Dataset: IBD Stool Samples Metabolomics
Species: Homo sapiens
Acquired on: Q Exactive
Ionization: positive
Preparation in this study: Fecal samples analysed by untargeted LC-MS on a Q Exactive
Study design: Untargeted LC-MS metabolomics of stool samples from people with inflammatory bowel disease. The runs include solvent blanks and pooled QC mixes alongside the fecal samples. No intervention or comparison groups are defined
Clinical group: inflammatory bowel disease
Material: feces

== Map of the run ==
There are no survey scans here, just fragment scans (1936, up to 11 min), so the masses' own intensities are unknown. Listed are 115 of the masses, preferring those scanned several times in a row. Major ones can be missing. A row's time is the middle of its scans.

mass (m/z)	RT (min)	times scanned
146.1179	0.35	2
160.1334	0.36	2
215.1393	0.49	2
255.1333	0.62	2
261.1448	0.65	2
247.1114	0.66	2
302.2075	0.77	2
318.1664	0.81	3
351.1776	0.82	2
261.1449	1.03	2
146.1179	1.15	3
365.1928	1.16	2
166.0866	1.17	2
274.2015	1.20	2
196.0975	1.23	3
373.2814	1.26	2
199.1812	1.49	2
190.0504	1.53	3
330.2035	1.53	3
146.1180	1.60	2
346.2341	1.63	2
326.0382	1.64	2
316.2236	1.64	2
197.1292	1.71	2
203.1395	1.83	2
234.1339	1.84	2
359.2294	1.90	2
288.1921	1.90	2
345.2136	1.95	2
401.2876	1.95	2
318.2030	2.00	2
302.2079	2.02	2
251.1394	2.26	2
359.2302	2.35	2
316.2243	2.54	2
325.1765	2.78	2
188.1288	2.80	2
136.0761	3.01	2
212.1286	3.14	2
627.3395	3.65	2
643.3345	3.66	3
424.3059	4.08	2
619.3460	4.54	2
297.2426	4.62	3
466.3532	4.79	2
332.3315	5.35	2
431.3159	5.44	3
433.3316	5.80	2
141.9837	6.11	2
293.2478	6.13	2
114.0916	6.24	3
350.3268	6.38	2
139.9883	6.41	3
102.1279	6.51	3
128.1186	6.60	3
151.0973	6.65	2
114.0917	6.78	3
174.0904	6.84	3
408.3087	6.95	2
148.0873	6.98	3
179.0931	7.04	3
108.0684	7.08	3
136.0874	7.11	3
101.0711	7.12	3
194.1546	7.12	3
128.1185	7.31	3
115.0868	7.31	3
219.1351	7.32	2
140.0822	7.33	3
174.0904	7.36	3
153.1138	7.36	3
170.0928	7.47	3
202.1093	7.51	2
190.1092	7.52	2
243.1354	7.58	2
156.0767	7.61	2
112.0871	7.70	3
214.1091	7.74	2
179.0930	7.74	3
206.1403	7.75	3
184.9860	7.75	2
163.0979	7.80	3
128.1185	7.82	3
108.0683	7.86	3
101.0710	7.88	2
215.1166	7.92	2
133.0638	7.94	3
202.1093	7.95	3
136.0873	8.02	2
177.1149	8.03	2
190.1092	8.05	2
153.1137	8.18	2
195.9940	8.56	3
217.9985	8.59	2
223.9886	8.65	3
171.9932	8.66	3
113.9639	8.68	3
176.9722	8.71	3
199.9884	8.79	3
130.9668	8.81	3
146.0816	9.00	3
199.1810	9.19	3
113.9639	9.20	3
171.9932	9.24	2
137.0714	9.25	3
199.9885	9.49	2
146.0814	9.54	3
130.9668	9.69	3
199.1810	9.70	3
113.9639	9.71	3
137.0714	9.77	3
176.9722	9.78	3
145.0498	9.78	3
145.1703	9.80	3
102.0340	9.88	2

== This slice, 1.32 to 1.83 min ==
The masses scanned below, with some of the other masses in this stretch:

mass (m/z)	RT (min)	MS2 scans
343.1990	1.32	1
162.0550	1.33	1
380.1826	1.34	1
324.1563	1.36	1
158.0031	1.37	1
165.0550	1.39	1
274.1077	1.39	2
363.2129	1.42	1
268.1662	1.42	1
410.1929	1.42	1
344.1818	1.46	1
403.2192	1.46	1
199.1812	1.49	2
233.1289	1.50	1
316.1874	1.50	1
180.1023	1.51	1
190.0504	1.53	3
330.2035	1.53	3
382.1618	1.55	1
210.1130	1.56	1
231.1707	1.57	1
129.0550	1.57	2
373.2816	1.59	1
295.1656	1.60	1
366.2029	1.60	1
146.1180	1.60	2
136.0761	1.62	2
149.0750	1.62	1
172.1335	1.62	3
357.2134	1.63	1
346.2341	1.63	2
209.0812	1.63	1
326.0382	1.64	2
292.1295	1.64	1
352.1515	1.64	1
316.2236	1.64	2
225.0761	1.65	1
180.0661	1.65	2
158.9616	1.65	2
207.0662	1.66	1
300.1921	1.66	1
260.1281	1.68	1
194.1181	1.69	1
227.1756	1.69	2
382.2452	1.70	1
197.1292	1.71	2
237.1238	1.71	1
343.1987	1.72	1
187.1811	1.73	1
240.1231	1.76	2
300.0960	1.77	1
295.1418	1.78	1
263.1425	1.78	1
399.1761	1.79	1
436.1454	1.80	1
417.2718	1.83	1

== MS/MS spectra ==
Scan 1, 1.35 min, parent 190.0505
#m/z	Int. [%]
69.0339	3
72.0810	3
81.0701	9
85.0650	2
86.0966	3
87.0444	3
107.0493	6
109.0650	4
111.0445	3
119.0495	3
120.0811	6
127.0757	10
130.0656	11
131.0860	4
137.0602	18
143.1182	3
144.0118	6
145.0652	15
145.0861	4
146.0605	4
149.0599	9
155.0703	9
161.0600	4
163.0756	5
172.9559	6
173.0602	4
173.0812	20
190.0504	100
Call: Ion formula probably C10H8NO3+. A better scan would help confirm this.

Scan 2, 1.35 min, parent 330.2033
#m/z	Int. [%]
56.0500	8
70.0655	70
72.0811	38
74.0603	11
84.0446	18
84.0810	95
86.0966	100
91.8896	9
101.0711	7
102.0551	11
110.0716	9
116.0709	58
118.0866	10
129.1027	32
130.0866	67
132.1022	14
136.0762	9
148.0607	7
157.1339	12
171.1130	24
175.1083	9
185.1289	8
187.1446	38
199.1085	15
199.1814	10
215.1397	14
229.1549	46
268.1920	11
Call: Likely formula C15H27N3O5 ([M+H]+, ion C15H28N3O5+).
Annotated peaks:
  229.1549: C11H21N2O3+
  215.1397: C10H19N2O3+
  199.1814: C11H23N2O+
  199.1085: C9H15N2O3+
  187.1446: C9H19N2O2+
  185.1289: C9H17N2O2+
  175.1083: C7H15N2O3+
  171.1130: C8H15N2O2+
  157.1339: C8H17N2O+
  148.0607: C5H10NO4+
  136.0762: C8H10NO+
  132.1022: C6H14NO2+
  130.0866: C6H12NO2+
  129.1027: C6H13N2O+
  118.0866: C5H12NO2+
  116.0709: C5H10NO2+
  110.0716: C5H8N3+
  102.0551: C4H8NO2+
  101.0711: C4H9N2O+
  86.0966: C5H12N+
  84.0810: C5H10N+
  84.0446: C4H6NO+
  74.0603: C3H8NO+
  72.0811: C4H10N+
  70.0655: C4H8N+
  56.0500: C3H6N+

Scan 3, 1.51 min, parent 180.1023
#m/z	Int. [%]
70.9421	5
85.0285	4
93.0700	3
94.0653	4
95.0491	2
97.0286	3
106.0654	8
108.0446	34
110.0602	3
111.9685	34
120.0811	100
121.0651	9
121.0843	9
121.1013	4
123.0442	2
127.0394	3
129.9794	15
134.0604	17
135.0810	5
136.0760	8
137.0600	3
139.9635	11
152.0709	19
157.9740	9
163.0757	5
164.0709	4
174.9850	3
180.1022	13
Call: [M+H]+ of C10H13NO2: Methyl l-phenylalaninate, COC(=O)C(N)Cc1ccccc1.
Ranked candidates for C10H13NO2 [M+H]+:
  Methyl l-phenylalaninate, COC(=O)C(N)Cc1ccccc1: 0.91
  other: 0.09
Annotated peaks:
  180.1022: precursor
  163.0757: C10H11O2+ (NH3 lost)
  152.0709: C8H10NO2+ (C2H4 lost)
  136.0760: C8H10NO+ (C2H4O lost)
  135.0810: C9H11O+ (CH3NO lost)
  134.0604: C8H8NO+ (C2H6O lost)
  121.0651: C8H9O+ (C2H5NO lost)
  120.0811: C8H10N+ phenylalanine immonium
  108.0446: C6H6NO+ (C4H8O lost)
  106.0654: C7H8N+ (C3H6O2 lost)

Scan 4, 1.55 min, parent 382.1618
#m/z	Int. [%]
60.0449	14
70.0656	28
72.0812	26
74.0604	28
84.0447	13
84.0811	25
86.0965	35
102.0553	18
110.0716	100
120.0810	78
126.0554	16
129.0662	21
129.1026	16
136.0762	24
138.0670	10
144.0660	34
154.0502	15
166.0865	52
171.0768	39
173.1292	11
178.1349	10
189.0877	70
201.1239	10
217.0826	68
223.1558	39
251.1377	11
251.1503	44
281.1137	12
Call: Likely formula C17H23N3O7 ([M+H]+, ion C17H24N3O7+).
Ranked candidates for C17H23N3O7 [M+H]+:
  Asp-Thr-Phe, CC(O)C(NC(=O)C(N)CC(=O)O)C(=O)NC(Cc1ccccc1)C(=O)O: 0.09
  Ser-Glu-Phe, NC(CO)C(=O)NC(CCC(=O)O)C(=O)NC(Cc1ccccc1)C(=O)O: 0.07
  Glu-Ser-Phe, NC(CCC(=O)O)C(=O)NC(CO)C(=O)NC(Cc1ccccc1)C(=O)O: 0.04
  other: 0.80
Annotated peaks:
  281.1137: C13H17N2O5+
  217.0826: C8H13N2O5+
  201.1239: C9H17N2O3+
  189.0877: C7H13N2O4+
  178.1349: C10H16N3+
  173.1292: C8H17N2O2+
  171.0768: C7H11N2O3+
  166.0865: C9H12NO2+
  154.0502: C7H8NO3+
  144.0660: C6H10NO3+
  138.0670: C6H8N3O+
  136.0762: C8H10NO+
  129.1026: C6H13N2O+
  129.0662: C5H9N2O2+
  126.0554: C6H8NO2+
  120.0810: C8H10N+
  110.0716: C5H8N3+
  102.0553: C4H8NO2+
  86.0965: C5H12N+
  84.0811: C5H10N+
  84.0447: C4H6NO+
  74.0604: C3H8NO+
  72.0812: C4H10N+
  70.0656: C4H8N+
  60.0449: C2H6NO+

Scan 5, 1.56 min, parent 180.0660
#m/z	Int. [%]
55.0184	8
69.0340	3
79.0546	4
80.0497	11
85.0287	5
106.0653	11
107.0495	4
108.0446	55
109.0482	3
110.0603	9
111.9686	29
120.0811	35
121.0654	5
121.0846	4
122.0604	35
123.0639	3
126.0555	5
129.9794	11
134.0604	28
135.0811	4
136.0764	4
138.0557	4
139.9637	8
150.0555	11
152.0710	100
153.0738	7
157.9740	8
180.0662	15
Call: Ion formula C9H10NO3+; adduct and structure open.
Ranked candidates:
  2-[2-formyl-5-(hydroxymethyl)pyrrol-1-yl]propanoic acid, CC(C(=O)O)n1c(C=O)ccc1CO as [M+H-H2O]+ (in silico): 0.12
  CC1C(=O)OCc2ccc(C=O)n21 as [M+H]+: 0.08
  other: 0.80
Annotated peaks:
  180.0662: precursor
  152.0710: C8H10NO2+ (CO lost)
  150.0555: C8H8NO2+ (CH2O lost)
  138.0557: C7H8NO2+ (C2H2O lost)
  134.0604: C8H8NO+ (CH2O2 lost)
  126.0555: C6H8NO2+ (C3H2O lost)
  122.0604: C7H8NO+ (C2H2O2 lost)
  121.0654: C8H9O+ (CHNO2 lost)
  110.0603: C6H8NO+ (C3H2O2 lost)
  108.0446: C6H6NO+ (C3H4O2 lost)
  106.0653: C7H8N+ (C2H2O3 lost)
  85.0287: C4H5O2+ (C5H5NO lost)
  80.0497: C5H6N+
  79.0546: C6H7+
  55.0184: C3H3O+

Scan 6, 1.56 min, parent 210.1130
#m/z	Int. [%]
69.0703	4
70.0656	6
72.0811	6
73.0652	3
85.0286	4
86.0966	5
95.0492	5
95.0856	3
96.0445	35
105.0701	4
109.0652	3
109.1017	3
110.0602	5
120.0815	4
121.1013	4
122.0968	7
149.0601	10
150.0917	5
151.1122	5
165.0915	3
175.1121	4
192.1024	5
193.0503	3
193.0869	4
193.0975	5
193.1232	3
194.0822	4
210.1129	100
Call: Ion formula C11H16NO3+; adduct and structure open.
Annotated peaks:
  210.1129: precursor
  194.0822: C10H12NO3+ (CH4 lost)
  193.0869: C11H13O3+ (NH3 lost)
  192.1024: C11H14NO2+ (H2O lost)
  165.0915: C10H13O2+ (CH3NO lost)
  151.1122: C10H15O+ (CHNO2 lost)
  150.0917: C9H12NO+ (C2H4O2 lost)
  149.0601: C9H9O2+ (C2H7NO lost)
  122.0968: C8H12N+ (C3H4O3 lost)
  121.1013: C9H13+ (C2H3NO3 lost)
  120.0815: C8H10N+ (C3H6O3 lost)
  110.0602: C6H8NO+
  109.1017: C8H13+
  109.0652: C7H9O+
  105.0701: C8H9+
  96.0445: C5H6NO+
  95.0856: C7H11+
  95.0492: C6H7O+
  86.0966: C5H12N+
  85.0286: C4H5O2+
  73.0652: C4H9O+
  72.0811: C4H10N+
  70.0656: C4H8N+
  69.0703: C5H9+

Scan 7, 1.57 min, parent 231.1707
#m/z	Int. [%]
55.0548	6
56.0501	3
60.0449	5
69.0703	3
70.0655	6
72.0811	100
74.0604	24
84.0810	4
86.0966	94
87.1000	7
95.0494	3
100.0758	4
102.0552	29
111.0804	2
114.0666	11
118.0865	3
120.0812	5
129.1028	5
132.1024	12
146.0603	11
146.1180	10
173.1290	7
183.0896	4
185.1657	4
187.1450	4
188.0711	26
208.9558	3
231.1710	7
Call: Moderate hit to ValylIsoleucine, C(NC(=O)C(N)C(C)C)(C(=O)O)C(C)CC; C11H22N2O3 as [M+H]+. The formula is firmer than the structure. Could also be Leucylvaline (CC(C)CC(N)C(=O)NC(C(=O)O)C(C)C).
Annotated peaks:
  231.1710: precursor
  185.1657: C10H21N2O+ (CH2O2 lost)
  132.1024: C6H14NO2+ (C5H9NO lost)
  129.1028: C6H13N2O+
  86.0966: C5H12N+
  84.0810: C5H10N+
  74.0604: C3H8NO+
  72.0811: C4H10N+
  70.0655: C4H8N+
  55.0548: C4H7+

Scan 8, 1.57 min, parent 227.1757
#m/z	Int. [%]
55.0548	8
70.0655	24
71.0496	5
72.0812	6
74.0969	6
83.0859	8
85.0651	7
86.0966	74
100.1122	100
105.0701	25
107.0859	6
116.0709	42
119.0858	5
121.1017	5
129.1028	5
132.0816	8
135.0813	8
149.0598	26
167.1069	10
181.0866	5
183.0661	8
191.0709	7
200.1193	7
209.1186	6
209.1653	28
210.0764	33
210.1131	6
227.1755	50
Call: Ion formula C12H23N2O2+; adduct and structure open.
Annotated peaks:
  227.1755: precursor
  209.1653: C12H21N2O+ (H2O lost)
  167.1069: C10H15O2+ (C2H8N2 lost)
  135.0813: C9H11O+
  132.0816: C9H10N+
  129.1028: C6H13N2O+ (C6H10O lost)
  121.1017: C9H13+
  119.0858: C9H11+
  116.0709: C5H10NO2+
  107.0859: C8H11+
  105.0701: C8H9+
  100.1122: C6H14N+
  86.0966: C5H12N+
  85.0651: C5H9O+
  83.0859: C6H11+
  74.0969: C4H12N+
  72.0812: C4H10N+
  71.0496: C4H7O+
  70.0655: C4H8N+
  55.0548: C4H7+

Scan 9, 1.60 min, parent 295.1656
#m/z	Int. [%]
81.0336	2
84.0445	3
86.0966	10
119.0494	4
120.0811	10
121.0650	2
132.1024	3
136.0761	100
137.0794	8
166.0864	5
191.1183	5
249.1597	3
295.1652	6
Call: [M+H]+ of H-Tyr-Leu-OH (C15H22N2O4); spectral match. CC(C)CC(NC(=O)C(N)Cc1ccc(O)cc1)C(=O)O A positional isomer or stereoisomer could give the same spectrum.
Annotated peaks:
  295.1652: precursor
  249.1597: C14H21N2O2+ (CH2O2 lost)
  166.0864: C9H12NO2+
  136.0761: C8H10NO+
  132.1024: C6H14NO2+
  121.0650: C8H9O+
  120.0811: C8H10N+
  119.0494: C8H7O+
  86.0966: C5H12N+
  84.0445: C4H6NO+

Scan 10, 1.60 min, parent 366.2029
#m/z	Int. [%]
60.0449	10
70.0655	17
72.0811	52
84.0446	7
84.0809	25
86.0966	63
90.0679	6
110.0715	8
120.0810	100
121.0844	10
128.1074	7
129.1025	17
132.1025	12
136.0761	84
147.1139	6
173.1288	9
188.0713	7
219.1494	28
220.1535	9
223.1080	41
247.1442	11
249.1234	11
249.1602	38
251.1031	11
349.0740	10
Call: Tentatively Val-Phe-Thr, CC(C)C(N)C(=O)NC(Cc1ccccc1)C(=O)NC(C(=O)O)C(C)O or a related isomer (C18H27N3O5, [M+H]+).
Annotated peaks:
  251.1031: C12H15N2O4+
  249.1602: C14H21N2O2+
  249.1234: C13H17N2O3+
  247.1442: C14H19N2O2+
  223.1080: C11H15N2O3+
  219.1494: C13H19N2O+
  188.0713: C11H10NO2+
  173.1288: C8H17N2O2+
  147.1139: C6H15N2O2+
  136.0761: C8H10NO+
  132.1025: C6H14NO2+
  129.1025: C6H13N2O+
  128.1074: C7H14NO+
  120.0810: C8H10N+
  110.0715: C5H8N3+
  86.0966: C5H12N+
  84.0809: C5H10N+
  84.0446: C4H6NO+
  72.0811: C4H10N+
  70.0655: C4H8N+
  60.0449: C2H6NO+

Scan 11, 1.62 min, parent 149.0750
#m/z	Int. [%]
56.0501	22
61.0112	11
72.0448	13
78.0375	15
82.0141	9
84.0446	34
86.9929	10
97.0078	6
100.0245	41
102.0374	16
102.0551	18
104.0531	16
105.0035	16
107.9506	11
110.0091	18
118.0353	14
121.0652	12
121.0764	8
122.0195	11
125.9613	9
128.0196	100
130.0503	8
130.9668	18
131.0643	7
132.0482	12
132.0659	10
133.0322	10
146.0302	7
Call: Ion formula probably C5H13N2OS+. The call may need more than this one scan. Much of the strong signal is not assigned to this ion.

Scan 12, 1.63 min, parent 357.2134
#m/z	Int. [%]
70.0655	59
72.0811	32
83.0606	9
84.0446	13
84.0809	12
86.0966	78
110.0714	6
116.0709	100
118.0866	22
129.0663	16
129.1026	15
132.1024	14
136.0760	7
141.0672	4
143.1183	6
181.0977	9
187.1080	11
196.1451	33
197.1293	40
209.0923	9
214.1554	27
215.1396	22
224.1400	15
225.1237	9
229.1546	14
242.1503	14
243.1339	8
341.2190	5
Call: Likely formula C16H28N4O5 ([M+H]+, ion C16H29N4O5+).
Ranked candidates for C16H28N4O5 [M+H]+:
  Gln-Ile-Pro, CCC(C)C(NC(=O)C(N)CCC(N)=O)C(=O)N1CCCC1C(=O)O: 0.12
  Gln-Leu-Pro, CC(C)CC(NC(=O)C(N)CCC(N)=O)C(=O)N1CCCC1C(=O)O: 0.08
  other: 0.80
Annotated peaks:
  243.1339: C11H19N2O4+
  242.1503: C11H20N3O3+
  229.1546: C11H21N2O3+
  225.1237: C11H17N2O3+
  224.1400: C11H18N3O2+
  215.1396: C10H19N2O3+
  214.1554: C10H20N3O2+
  209.0923: C10H13N2O3+
  197.1293: C10H17N2O2+
  196.1451: C10H18N3O+
  187.1080: C8H15N2O3+
  181.0977: C9H13N2O2+
  143.1183: C7H15N2O+
  136.0760: C8H10NO+
  132.1024: C6H14NO2+
  129.1026: C6H13N2O+
  129.0663: C5H9N2O2+
  118.0866: C5H12NO2+
  116.0709: C5H10NO2+
  110.0714: C5H8N3+
  86.0966: C5H12N+
  84.0809: C5H10N+
  84.0446: C4H6NO+
  83.0606: C4H7N2+
  72.0811: C4H10N+
  70.0655: C4H8N+

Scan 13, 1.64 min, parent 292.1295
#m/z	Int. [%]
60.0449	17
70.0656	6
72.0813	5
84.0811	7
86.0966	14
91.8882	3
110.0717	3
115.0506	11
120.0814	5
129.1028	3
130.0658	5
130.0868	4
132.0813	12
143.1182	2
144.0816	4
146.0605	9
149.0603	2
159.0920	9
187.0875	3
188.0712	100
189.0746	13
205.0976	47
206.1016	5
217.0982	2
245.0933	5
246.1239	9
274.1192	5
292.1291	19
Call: Likely NC(CO)C(=O)NC(Cc1c[nH]c2ccccc12)C(=O)O or a close isomer (C14H17N3O4, [M+H]+). Class: Carboxylic acids and derivatives.
Annotated peaks:
  292.1291: precursor
  274.1192: C14H16N3O3+ (H2O lost)
  246.1239: C13H16N3O2+ (CH2O2 lost)
  245.0933: C13H13N2O3+ (CH5NO lost)
  205.0976: C11H13N2O2+ (C3H5NO2 lost)
  188.0712: C11H10NO2+
  159.0920: C10H11N2+
  146.0605: C9H8NO+
  132.0813: C9H10N+
  130.0658: C9H8N+
  120.0814: C8H10N+
  115.0506: C4H7N2O2+
  86.0966: C5H12N+
  84.0811: C5H10N+
  72.0813: C4H10N+
  70.0656: C4H8N+
  60.0449: C2H6NO+

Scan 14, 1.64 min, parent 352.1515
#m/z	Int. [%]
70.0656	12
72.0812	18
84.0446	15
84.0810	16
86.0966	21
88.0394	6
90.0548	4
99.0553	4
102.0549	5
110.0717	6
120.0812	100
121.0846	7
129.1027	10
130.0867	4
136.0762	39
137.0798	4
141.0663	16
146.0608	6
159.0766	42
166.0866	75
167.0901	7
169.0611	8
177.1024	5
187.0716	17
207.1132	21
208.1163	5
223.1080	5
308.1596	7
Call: Likely Glu-Gly-Phe, NC(CCC(=O)O)C(=O)NCC(=O)NC(Cc1ccccc1)C(=O)O or a close isomer (C16H21N3O6, [M+H]+). Class: Polypeptides.
Annotated peaks:
  223.1080: C11H15N2O3+
  207.1132: C11H15N2O2+
  187.0716: C7H11N2O4+
  177.1024: C10H13N2O+
  169.0611: C7H9N2O3+
  166.0866: C9H12NO2+
  159.0766: C6H11N2O3+
  146.0608: C9H8NO+
  141.0663: C6H9N2O2+
  136.0762: C8H10NO+
  130.0867: C6H12NO2+
  129.1027: C6H13N2O+
  120.0812: C8H10N+
  110.0717: C5H8N3+
  102.0549: C4H8NO2+
  99.0553: C4H7N2O+
  90.0548: C3H8NO2+
  88.0394: C3H6NO2+
  86.0966: C5H12N+
  84.0810: C5H10N+
  84.0446: C4H6NO+
  72.0812: C4H10N+
  70.0656: C4H8N+

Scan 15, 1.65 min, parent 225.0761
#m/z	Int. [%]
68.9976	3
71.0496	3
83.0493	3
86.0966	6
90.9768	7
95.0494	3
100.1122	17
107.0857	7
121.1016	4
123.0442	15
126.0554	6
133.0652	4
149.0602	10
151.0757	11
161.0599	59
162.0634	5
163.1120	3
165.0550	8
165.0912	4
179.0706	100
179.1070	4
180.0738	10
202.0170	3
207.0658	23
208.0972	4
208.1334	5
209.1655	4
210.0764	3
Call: Likely formula C11H12O5 ([M+H]+, ion C11H13O5+).
Annotated peaks:
  207.0658: C11H11O4+ (H2O lost)
  179.0706: C10H11O3+ (CH2O2 lost)
  165.0550: C9H9O3+ (C2H4O2 lost)
  161.0599: C10H9O2+ (CH2O2 + H2O lost)
  151.0757: C9H11O2+ (C2H2O3 lost)
  149.0602: C9H9O2+ (C2H4O3 lost)
  133.0652: C9H9O+ (C2H4O4 lost)
  123.0442: C7H7O2+
  107.0857: C8H11+

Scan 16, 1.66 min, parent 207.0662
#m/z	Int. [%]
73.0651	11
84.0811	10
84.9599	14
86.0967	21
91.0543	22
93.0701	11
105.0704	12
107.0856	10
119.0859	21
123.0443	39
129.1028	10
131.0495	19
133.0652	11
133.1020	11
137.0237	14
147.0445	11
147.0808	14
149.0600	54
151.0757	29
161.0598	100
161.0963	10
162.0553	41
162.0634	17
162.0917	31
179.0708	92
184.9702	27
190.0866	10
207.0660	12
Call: Appears at about the same time as scan 15, and the two masses fit one molecule, C11H12O5, as [M+H]+ there and [M+H-H2O]+ here. Going by this scan only: Mass differences fit CO to 179.0708, CH2O2 to 161.0598, C2H4O2 to 147.0445, C2H2O3 to 133.0652. Small ions: 129.1028 C6H13N2O+, 123.0443 C7H7O2+, 119.0859 C9H11+, 105.0704 C8H9+, 93.0701 C7H9+, 91.0543 C7H7+. Commonly read as 91.0543 (benzyl or tropylium), though other structures fit.

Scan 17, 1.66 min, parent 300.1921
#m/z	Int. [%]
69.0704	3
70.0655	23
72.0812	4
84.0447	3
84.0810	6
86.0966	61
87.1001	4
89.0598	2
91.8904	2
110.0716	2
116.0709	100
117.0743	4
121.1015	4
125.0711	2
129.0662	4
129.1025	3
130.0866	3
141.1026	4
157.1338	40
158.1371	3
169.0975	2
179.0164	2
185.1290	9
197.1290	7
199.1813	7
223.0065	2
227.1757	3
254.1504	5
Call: Likely formula C14H25N3O4 ([M+H]+, ion C14H26N3O4+).
Ranked candidates for C14H25N3O4 [M+H]+:
  Ala-Ile-Pro, CCC(C)C(NC(=O)C(C)N)C(=O)N1CCCC1C(=O)O: 0.11
  Ala-Leu-Pro, CC(C)CC(NC(=O)C(C)N)C(=O)N1CCCC1C(=O)O: 0.09
  other: 0.80
Annotated peaks:
  254.1504: C12H20N3O3+ (C2H6O lost)
  199.1813: C11H23N2O+
  197.1290: C10H17N2O2+
  185.1290: C9H17N2O2+
  157.1338: C8H17N2O+
  129.0662: C5H9N2O2+
  121.1015: C9H13+
  116.0709: C5H10NO2+
  86.0966: C5H12N+
  84.0810: C5H10N+
  72.0812: C4H10N+
  70.0655: C4H8N+

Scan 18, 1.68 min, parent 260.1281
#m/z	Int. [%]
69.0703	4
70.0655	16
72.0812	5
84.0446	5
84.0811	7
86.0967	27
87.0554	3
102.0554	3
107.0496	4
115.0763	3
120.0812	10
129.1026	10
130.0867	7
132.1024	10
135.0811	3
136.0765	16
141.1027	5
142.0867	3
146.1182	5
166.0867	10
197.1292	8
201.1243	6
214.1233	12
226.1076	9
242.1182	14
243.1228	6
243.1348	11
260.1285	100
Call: Ion formula probably C15H18NO3+.
Annotated peaks:
  260.1285: precursor
  242.1182: C15H16NO2+ (H2O lost)
  214.1233: C14H16NO+ (CH2O2 lost)
  166.0867: C9H12NO2+ (C6H6O lost)
  142.0867: C7H12NO2+
  136.0765: C8H10NO+
  135.0811: C9H11O+
  130.0867: C6H12NO2+
  120.0812: C8H10N+
  115.0763: C6H11O2+
  107.0496: C7H7O+
  102.0554: C4H8NO2+
  86.0967: C5H12N+
  84.0811: C5H10N+
  84.0446: C4H6NO+
  72.0812: C4H10N+
  70.0655: C4H8N+
  69.0703: C5H9+

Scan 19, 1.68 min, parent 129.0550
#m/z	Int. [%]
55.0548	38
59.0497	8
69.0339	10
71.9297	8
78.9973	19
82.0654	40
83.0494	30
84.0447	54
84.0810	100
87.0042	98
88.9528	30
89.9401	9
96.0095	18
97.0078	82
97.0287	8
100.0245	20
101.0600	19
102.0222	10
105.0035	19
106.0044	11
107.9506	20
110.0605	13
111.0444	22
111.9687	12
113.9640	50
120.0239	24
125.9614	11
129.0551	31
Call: Mass differences fit H2O to 111.0444, CO to 101.0600, CH2O2 to 83.0494, C2H2O3 to 55.0548. Small ions: 111.0444 C6H7O2+, 101.0600 C5H9O2+, 97.0287 C5H5O2+, 84.0447 C4H6NO+, 83.0494 C5H7O+, 69.0339 C4H5O+, 59.0497 C3H7O+, 55.0548 C4H7+. Commonly read as 84.0447 (glutamate or glutamine fragment), though other structures fit.

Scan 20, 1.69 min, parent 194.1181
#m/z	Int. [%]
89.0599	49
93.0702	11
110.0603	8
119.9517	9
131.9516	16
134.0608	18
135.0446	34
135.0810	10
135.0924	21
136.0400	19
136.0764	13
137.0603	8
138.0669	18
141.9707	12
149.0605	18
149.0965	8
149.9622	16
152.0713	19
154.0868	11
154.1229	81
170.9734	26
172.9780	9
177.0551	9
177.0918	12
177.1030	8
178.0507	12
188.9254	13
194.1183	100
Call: Likely formula C11H15NO2 ([M+H]+, ion C11H16NO2+).
Annotated peaks:
  194.1183: precursor
  177.0918: C11H13O2+ (NH3 lost)
  154.0868: C8H12NO2+ (C3H4 lost)
  152.0713: C8H10NO2+ (C3H6 lost)
  149.0965: C10H13O+ (CH3NO lost)
  149.0605: C9H9O2+ (C2H7N lost)
  138.0669: C8H10O2+•
  137.0603: C8H9O2+ (C3H7N lost)
  136.0764: C8H10NO+ (C3H6O lost)
  136.0400: C7H6NO2+ (C4H10 lost)
  135.0810: C9H11O+ (C2H5NO lost)
  135.0446: C8H7O2+ (C3H9N lost)
  134.0608: C8H8NO+ (C3H8O lost)
  110.0603: C6H8NO+ (C5H8O lost)
  93.0702: C7H9+

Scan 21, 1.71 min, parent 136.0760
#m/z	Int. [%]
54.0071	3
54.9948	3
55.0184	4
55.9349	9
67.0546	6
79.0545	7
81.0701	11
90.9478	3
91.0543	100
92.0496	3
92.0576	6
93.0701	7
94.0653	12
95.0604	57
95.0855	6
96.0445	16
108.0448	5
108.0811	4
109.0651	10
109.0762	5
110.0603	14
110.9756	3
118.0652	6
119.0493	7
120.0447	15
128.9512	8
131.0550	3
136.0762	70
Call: Ion formula C8H10NO+; adduct and structure open.
Annotated peaks:
  136.0762: precursor
  120.0447: C7H6NO+ (CH4 lost)
  119.0493: C8H7O+ (NH3 lost)
  118.0652: C8H8N+ (H2O lost)
  110.0603: C6H8NO+ (C2H2 lost)
  109.0651: C7H9O+ (HCN lost)
  108.0448: C6H6NO+ (C2H4 lost)
  96.0445: C5H6NO+ (C3H4 lost)
  94.0653: C6H8N+ (C2H2O lost)
  93.0701: C7H9+ (HNCO lost)
  91.0543: C7H7+ (CH3NO lost)
  81.0701: C6H9+ (C2HNO lost)
  79.0545: C6H7+ (C2H3NO lost)
  67.0546: C5H7+ (C3H3NO lost)

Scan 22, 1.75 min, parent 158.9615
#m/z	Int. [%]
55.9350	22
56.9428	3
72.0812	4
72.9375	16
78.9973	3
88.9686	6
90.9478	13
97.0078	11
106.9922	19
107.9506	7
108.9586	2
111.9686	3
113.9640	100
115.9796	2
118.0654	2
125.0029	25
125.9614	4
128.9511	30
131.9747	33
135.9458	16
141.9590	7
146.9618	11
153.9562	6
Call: Likely salt cluster ion.

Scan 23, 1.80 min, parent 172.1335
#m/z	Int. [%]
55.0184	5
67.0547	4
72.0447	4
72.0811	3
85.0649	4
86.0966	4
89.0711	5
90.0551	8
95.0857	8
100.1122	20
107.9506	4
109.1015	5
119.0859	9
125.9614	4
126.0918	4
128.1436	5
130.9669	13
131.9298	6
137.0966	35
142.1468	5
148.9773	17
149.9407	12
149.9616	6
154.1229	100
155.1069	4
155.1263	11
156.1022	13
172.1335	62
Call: [M+H]+ of C9H17NO2; best candidate, uncertain: gabapentin, NCC1(CC(=O)O)CCCCC1.
Ranked candidates for C9H17NO2 [M+H]+:
  gabapentin, NCC1(CC(=O)O)CCCCC1: 0.56
  other: 0.44
Annotated peaks:
  172.1335: precursor
  156.1022: C8H14NO2+ (CH4 lost)
  154.1229: C9H16NO+ (H2O lost)
  137.0966: C9H13O+ (H2O + NH3 lost)
  128.1436: C8H18N+ (CO2 lost)
  119.0859: C9H11+ (2 H2O + NH3 lost)
  109.1015: C8H13+ (CH5NO2 lost)
  100.1122: C6H14N+ (C3H4O2 lost)
  95.0857: C7H11+ (C2H7NO2 lost)
  90.0551: C3H8NO2+ (C6H10 lost)
  86.0966: C5H12N+ (C4H6O2 lost)
  55.0184: C3H3O+

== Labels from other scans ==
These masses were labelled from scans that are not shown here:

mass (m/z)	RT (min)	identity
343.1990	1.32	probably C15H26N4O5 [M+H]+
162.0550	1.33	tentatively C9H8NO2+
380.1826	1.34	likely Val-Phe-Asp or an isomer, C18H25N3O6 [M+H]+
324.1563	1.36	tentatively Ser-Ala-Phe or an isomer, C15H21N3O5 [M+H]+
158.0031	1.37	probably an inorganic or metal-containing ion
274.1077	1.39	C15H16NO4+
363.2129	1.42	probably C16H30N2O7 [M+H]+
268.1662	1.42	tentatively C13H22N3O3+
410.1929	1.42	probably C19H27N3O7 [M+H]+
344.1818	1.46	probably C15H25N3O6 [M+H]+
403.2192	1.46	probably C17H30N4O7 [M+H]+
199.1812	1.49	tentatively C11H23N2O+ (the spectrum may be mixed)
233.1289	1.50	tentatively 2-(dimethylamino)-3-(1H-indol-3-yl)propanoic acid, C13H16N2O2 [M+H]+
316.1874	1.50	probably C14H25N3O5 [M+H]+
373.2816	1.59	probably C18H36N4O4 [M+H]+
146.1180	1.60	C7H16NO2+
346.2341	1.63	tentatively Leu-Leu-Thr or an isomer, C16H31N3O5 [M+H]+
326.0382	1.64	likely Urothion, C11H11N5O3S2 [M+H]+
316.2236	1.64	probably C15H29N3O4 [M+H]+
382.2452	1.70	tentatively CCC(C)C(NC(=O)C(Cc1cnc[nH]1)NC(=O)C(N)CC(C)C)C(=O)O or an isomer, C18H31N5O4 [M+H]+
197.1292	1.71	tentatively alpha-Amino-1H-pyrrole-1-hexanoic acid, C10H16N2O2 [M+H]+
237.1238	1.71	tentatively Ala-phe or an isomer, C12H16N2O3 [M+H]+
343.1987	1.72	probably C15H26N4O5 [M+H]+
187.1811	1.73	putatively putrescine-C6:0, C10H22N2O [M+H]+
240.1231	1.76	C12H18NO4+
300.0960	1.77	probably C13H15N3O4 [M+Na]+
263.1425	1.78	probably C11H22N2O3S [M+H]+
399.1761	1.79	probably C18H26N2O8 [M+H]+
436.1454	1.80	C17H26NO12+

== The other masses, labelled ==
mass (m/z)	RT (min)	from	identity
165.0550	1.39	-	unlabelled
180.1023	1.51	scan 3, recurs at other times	Methyl l-phenylalaninate, C10H13NO2 [M+H]+ (perhaps background, or a peak's tail)
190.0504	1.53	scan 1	tentatively C10H8NO3+
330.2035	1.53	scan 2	probably C15H27N3O5 [M+H]+
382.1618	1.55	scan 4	probably C17H23N3O7 [M+H]+
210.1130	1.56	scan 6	C11H16NO3+
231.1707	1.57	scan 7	tentatively ValylIsoleucine or an isomer, C11H22N2O3 [M+H]+
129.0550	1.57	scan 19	unlabelled
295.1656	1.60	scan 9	putatively H-Tyr-Leu-OH or an isomer, C15H22N2O4 [M+H]+
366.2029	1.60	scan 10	tentatively Val-Phe-Thr or an isomer, C18H27N3O5 [M+H]+
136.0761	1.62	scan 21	C8H10NO+
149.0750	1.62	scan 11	tentatively C5H13N2OS+ (the spectrum may be mixed)
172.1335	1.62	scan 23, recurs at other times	tentatively gabapentin, C9H17NO2 [M+H]+ (perhaps background, or a peak's tail)
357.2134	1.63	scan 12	probably C16H28N4O5 [M+H]+
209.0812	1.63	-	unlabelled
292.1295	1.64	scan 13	likely NC(CO)C(=O)NC(Cc1c[nH]c2ccccc12)C(=O)O or an isomer, C14H17N3O4 [M+H]+
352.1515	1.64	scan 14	likely Glu-Gly-Phe or an isomer, C16H21N3O6 [M+H]+
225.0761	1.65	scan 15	probably C11H12O5 [M+H]+
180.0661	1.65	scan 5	C9H10NO3+
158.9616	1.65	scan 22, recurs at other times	probably a salt cluster ion (perhaps background, or a peak's tail)
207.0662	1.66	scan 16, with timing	probably [M+H-H2O]+ of the molecule that gives 225.0761 (C11H12O5)
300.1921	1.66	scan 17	probably C14H25N3O4 [M+H]+
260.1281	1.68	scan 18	tentatively C15H18NO3+
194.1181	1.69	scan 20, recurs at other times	probably C11H15NO2 [M+H]+ (perhaps background, or a peak's tail)
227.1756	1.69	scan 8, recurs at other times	C12H23N2O2+ (perhaps background, or a peak's tail)
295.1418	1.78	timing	probably [M+NH4]+ of the molecule that gives 300.0960 (C13H15N3O4)
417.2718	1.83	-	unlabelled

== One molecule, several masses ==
- At 1.65 min, 2 masses probably come from one molecule, C11H12O5: 225.0761 [M+H]+ and 207.0662 [M+H-H2O]+.
- At 1.77 min, 2 masses probably come from one molecule, C13H15N3O4: 300.0960 [M+Na]+ and 295.1418 [M+NH4]+.